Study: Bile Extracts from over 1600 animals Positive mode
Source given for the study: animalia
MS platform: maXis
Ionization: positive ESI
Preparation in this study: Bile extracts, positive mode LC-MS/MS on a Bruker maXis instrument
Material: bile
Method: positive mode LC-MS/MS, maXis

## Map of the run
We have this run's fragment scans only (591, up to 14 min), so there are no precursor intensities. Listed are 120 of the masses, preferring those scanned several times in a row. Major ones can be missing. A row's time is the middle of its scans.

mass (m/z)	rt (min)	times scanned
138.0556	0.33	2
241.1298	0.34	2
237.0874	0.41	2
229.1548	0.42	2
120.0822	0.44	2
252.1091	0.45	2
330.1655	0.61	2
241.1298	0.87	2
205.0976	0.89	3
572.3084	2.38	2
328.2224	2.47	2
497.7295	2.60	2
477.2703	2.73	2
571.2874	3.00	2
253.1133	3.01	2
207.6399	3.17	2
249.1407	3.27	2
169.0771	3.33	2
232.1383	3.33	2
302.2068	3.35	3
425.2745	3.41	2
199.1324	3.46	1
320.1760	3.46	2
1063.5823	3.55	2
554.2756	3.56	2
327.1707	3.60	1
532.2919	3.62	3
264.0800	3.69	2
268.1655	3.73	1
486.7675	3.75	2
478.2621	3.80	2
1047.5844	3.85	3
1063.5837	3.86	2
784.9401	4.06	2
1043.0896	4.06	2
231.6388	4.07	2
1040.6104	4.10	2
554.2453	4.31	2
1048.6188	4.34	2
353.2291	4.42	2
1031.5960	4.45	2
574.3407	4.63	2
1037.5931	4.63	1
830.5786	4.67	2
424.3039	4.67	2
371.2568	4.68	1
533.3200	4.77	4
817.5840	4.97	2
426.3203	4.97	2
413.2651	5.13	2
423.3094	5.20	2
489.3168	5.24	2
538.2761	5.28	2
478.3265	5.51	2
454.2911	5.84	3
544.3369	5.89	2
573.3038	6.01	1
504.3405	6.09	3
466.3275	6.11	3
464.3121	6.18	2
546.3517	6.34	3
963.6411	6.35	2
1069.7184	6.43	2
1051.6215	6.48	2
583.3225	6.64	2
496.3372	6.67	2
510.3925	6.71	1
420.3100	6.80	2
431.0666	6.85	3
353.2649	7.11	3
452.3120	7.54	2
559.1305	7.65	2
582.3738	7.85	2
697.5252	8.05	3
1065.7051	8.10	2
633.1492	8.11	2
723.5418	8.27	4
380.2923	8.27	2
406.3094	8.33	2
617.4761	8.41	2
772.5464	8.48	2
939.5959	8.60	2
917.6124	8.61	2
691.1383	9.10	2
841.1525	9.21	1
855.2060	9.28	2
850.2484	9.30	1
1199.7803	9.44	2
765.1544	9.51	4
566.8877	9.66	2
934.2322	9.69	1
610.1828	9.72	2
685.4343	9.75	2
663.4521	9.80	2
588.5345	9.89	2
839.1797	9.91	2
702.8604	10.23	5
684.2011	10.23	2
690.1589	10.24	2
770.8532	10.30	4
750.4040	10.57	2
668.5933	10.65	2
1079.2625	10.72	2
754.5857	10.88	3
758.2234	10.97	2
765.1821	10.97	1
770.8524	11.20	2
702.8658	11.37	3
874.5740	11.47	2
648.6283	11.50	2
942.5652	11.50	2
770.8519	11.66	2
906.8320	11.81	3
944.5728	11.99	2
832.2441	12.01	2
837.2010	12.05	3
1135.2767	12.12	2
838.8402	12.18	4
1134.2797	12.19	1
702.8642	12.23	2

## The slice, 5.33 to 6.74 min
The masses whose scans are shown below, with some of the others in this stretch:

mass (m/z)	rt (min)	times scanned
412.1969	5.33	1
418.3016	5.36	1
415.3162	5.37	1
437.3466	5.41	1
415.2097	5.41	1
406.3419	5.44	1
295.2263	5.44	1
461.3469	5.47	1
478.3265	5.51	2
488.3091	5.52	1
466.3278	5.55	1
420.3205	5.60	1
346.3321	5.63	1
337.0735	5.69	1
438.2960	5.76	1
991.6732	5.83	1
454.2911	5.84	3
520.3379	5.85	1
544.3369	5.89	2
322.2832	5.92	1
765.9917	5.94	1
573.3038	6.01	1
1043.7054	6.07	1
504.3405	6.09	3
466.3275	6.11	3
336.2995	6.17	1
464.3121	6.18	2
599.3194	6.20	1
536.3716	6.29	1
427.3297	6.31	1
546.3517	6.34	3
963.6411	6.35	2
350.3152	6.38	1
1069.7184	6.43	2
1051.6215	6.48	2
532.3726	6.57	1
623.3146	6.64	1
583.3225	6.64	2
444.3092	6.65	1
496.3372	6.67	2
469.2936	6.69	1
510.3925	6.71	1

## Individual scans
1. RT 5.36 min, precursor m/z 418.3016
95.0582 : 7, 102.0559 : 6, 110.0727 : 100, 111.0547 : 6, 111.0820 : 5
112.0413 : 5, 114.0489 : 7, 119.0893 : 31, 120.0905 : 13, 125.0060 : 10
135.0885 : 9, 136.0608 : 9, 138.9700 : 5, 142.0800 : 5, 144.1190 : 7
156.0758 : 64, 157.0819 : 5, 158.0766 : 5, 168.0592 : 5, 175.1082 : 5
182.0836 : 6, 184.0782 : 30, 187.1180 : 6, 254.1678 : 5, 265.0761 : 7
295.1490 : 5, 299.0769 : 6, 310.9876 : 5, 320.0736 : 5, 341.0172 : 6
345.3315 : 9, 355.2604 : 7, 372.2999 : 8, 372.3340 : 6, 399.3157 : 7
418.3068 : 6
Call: Fragments with one fitting formula: 111.0820 C7H11O+, 102.0559 C4H8NO2+.

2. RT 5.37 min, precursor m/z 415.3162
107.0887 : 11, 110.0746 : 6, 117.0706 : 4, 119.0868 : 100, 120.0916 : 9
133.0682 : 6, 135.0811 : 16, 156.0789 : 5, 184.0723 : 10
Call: C27H43O3+; most likely C27H46O5 as [M+H-2H2O]+. No structure assigned. Likely class: Steroids and steroid derivatives. A better scan would help confirm this.
Ranked candidates for C27H46O5 [M+H-2H2O]+: 1beta,3alpha,7alpha-trihydroxy-5beta-cholestan-26-oic acid, CC(CCCC(C)C1CCC2C3C(O)CC4CC(O)CC(O)C4(C)C3CCC12C)C(=O)O (41%); CC(CCCC(C)C1CC(O)C2C3C(O)CC4CC(O)CCC4(C)C3CCC12C)C(=O)O (7%); CC(CCCC(C)C1CCC2C3C(O)C(O)C4CC(O)CCC4(C)C3CCC12C)C(=O)O (5%); trihydroxycholestanoic acid, CC(CCCC(C)C1CCC2C3C(O)CC4CC(O)CCC4(C)C3CC(O)C12C)C(=O)O (3%); not listed (44%)

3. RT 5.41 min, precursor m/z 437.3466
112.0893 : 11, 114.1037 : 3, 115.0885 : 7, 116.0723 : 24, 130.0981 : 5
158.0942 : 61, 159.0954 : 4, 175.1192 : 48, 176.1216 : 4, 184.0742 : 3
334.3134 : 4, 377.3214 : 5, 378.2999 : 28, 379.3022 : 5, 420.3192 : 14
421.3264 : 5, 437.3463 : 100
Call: Probably FA 18:2 amide of arginine, C24H44N4O3, as [M+H]+.

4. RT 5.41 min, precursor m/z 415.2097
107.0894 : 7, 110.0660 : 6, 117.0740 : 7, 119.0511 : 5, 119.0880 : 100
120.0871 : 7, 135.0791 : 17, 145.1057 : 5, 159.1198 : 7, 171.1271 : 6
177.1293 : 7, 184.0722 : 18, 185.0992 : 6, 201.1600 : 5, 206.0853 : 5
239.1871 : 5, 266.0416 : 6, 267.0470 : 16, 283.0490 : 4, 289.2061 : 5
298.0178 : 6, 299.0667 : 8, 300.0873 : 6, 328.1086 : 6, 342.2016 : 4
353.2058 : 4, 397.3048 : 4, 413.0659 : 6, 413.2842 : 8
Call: Ion formula probably C24H31O6+. Much of the strong signal is not assigned to this ion.

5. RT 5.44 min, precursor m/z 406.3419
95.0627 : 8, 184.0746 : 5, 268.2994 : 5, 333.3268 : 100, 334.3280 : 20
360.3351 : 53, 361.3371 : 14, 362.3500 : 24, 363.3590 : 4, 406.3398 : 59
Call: Tentative formulas, best first: C24H44N3O2+, score 0.56. If right, neutral C24H43N3O2, [M+H]+.

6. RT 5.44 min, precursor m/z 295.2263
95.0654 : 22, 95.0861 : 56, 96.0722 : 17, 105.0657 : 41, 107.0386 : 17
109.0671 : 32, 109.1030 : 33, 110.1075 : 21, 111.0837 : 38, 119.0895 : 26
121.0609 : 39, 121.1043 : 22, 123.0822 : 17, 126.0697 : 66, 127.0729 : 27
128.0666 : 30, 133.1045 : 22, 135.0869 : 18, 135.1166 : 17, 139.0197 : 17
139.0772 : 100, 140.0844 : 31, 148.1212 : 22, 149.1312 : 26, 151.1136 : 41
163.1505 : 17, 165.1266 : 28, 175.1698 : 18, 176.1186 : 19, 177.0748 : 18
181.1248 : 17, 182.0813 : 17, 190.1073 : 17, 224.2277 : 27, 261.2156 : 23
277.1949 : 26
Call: Ion formula probably C18H31O3+.

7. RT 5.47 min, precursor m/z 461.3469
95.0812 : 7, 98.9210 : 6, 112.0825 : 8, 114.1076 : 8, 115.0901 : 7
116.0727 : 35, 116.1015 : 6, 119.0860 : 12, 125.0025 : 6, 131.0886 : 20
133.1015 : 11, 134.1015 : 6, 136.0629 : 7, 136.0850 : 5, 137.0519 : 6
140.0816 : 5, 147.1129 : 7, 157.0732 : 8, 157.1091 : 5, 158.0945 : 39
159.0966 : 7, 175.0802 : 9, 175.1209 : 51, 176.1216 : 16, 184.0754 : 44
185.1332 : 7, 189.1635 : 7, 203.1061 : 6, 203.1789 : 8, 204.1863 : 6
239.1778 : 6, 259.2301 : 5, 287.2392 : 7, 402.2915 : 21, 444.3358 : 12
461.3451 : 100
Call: Fragments with one fitting formula: 133.1015 C10H13+, 119.0860 C9H11+. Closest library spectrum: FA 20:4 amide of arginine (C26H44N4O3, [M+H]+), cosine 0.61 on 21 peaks; too weak to name it. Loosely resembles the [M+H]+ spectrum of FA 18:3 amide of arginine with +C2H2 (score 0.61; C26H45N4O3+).

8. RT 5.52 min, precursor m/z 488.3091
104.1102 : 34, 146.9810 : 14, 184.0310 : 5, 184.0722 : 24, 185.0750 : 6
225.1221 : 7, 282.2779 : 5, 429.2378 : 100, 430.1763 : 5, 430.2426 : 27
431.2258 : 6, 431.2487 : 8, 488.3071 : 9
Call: Mass differences fit C3H9N to 429.2378. Fragments: 429.2378 C20H39NaO6P+, 282.2779 C18H36NO+, 146.9810 C2H5NaO4P+. Probably LPC O-15:1, C23H48NO6P, as [M+Na]+.

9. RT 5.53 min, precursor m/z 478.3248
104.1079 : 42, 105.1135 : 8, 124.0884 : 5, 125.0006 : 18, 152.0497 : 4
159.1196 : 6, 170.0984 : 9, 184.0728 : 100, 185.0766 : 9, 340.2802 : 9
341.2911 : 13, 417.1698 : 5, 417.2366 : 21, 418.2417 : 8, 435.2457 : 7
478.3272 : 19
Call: The ion is C24H49NO6P+. A better scan would help confirm this.

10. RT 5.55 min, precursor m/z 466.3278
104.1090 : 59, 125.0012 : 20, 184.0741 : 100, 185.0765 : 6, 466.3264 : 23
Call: Elutes with scan 8, and together they fit one molecule, C23H48NO6P, as [M+Na]+ there and [M+H]+ here. That would make the ion C23H49NO6P+.

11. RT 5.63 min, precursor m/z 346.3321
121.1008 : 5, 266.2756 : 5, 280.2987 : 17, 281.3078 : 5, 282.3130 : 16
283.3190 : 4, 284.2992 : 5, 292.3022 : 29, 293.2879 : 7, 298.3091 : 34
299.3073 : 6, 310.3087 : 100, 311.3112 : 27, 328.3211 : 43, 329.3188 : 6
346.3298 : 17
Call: C20H44NO3+; most likely C20H43NO3 as [M+H]+. No structure assigned.

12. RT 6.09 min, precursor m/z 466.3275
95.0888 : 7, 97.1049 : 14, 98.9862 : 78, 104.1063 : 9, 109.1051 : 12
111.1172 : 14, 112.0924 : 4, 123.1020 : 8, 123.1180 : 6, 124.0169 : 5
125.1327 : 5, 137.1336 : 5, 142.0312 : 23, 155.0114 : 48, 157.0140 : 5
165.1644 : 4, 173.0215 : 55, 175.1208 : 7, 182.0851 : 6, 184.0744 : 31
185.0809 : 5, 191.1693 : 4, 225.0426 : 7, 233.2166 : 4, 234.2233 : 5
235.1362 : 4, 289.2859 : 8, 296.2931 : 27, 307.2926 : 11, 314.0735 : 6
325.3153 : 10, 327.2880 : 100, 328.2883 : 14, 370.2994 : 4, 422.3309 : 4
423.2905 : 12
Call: The ion is C23H49NO6P+.

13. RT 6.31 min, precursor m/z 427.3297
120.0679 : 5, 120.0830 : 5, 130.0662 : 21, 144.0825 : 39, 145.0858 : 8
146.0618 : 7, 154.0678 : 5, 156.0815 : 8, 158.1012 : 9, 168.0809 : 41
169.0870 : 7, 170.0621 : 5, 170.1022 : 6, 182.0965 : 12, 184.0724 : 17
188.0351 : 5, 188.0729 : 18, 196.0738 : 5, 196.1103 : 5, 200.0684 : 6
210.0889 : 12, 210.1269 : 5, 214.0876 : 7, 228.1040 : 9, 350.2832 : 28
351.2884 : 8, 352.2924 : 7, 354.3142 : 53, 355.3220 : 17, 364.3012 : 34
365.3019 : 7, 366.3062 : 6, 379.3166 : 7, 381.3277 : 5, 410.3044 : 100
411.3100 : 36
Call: C27H43N2O2+; most likely C27H42N2O2 as [M+H]+. No structure assigned.
Ranked candidates for C27H42N2O2 [M+H]+: CCCCCCCCCCCCCCCC1NC(C(=O)O)Cc2c1[nH]c1ccccc21 (in silico) (21%); not listed (79%)

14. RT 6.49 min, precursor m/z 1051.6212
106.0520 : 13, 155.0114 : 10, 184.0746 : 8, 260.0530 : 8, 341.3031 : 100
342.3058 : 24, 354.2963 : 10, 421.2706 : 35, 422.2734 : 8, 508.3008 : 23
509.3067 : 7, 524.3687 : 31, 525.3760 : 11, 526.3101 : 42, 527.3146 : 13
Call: Peaks explained: 341.3031 C21H41O3+, 260.0530 C6H15NO8P+, 155.0114 C3H8O5P+. The ion is C48H97N2O18P2+. Likely class: Glycerophospholipids.

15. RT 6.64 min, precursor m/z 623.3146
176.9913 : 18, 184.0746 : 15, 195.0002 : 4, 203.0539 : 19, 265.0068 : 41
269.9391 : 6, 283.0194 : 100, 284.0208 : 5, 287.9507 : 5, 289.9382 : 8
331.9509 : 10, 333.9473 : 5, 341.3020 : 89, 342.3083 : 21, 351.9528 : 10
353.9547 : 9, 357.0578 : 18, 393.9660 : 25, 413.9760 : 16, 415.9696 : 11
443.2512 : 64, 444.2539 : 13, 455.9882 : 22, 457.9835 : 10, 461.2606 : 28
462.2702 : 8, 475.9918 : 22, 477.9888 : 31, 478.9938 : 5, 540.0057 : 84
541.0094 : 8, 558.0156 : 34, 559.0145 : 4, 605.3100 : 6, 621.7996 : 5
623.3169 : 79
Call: Mass differences fit C6H10O5 to 461.2606, C6H12O6 to 443.2512. Tentatively the lipid LPI 18:0 (C27H53O12P, [M+Na]+).

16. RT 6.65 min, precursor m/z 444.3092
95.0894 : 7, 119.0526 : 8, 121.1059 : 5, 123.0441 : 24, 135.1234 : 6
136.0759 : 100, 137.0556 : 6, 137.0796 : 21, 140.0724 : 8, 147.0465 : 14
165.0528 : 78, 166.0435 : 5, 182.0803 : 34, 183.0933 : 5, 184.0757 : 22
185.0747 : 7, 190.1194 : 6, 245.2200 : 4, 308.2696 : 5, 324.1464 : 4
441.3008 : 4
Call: C27H42NO4+; most likely C27H41NO4 as [M+H]+. No structure assigned. Likely class: Carboxylic acids and derivatives. A better scan would help confirm this.

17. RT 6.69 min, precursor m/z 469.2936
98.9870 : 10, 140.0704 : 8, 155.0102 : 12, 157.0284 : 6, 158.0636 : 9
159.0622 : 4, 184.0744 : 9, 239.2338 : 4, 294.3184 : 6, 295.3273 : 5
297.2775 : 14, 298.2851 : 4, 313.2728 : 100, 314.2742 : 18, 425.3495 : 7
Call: Assigned product ions: 313.2728 C19H37O3+, 297.2775 C19H37O2+, 155.0102 C3H8O5P+. [M+H]+ of C22H45O8P; a weak lead is CCCCCCCCCCCCCCCC(=O)OCC(O)COP(=O)(O)CC(O)CO or something close to it.
Ranked candidates for C22H45O8P [M+H]+: CCCCCCCCCCCCCCCC(=O)OCC(O)COP(=O)(O)CC(O)CO (40%); CCCCCCCCCCCCCCCC(=O)OCCCOP(=O)(O)OCC(O)CO (20%); not listed (40%)

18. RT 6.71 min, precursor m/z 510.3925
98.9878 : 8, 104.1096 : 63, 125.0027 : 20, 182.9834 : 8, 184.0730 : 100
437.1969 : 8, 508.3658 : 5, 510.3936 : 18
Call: Tentatively the lipid LPC O-18:0 (C26H56NO6P, [M+H]+). A better scan would help confirm this.

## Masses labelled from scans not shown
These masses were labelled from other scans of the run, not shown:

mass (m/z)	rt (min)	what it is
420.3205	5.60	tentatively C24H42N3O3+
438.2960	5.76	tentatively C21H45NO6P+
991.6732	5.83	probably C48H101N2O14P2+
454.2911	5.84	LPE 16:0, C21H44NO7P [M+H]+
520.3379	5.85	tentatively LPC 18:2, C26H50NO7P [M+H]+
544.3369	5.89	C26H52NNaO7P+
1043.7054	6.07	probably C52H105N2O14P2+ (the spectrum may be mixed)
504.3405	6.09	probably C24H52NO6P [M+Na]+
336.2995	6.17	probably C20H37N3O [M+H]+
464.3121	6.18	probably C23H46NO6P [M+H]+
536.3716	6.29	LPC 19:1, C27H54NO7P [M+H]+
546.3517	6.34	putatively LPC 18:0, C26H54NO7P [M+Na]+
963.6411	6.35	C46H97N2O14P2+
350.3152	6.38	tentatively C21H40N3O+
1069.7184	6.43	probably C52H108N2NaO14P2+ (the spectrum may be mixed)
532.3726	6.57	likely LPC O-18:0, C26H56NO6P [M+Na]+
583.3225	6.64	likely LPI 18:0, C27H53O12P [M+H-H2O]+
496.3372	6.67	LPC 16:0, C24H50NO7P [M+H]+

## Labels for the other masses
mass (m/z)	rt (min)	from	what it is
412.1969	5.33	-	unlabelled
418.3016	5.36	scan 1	unlabelled
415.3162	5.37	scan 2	probably C27H46O5 [M+H-2H2O]+
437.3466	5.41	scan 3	likely FA 18:2 amide of arginine, C24H44N4O3 [M+H]+
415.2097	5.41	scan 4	tentatively C24H31O6+ (the spectrum may be mixed)
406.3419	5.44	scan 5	unlabelled
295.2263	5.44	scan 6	tentatively C18H31O3+
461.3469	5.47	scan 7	unlabelled
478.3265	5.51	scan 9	probably C24H49NO6P+
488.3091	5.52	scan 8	likely LPC O-15:1, C23H48NO6P [M+Na]+
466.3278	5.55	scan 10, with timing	probably [M+H]+ of the molecule that gives 488.3091 (likely LPC O-15:1)
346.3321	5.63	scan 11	probably C20H43NO3 [M+H]+
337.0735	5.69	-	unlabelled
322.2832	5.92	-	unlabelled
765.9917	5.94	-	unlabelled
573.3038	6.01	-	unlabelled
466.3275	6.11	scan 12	C23H49NO6P+
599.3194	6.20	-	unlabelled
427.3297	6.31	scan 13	probably C27H42N2O2 [M+H]+
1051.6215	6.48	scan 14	C48H97N2O18P2+
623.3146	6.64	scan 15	tentatively LPI 18:0, C27H53O12P [M+Na]+
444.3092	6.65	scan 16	probably C27H41NO4 [M+H]+
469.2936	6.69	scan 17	tentatively CCCCCCCCCCCCCCCC(=O)OCC(O)COP(=O)(O)CC(O)CO or an isomer, C22H45O8P [M+H]+
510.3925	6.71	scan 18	tentatively LPC O-18:0, C26H56NO6P [M+H]+

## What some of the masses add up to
- At 5.52 min, 2 masses probably come from one molecule, likely LPC O-15:1 (C23H48NO6P): 488.3091 [M+Na]+ and 466.3278 [M+H]+.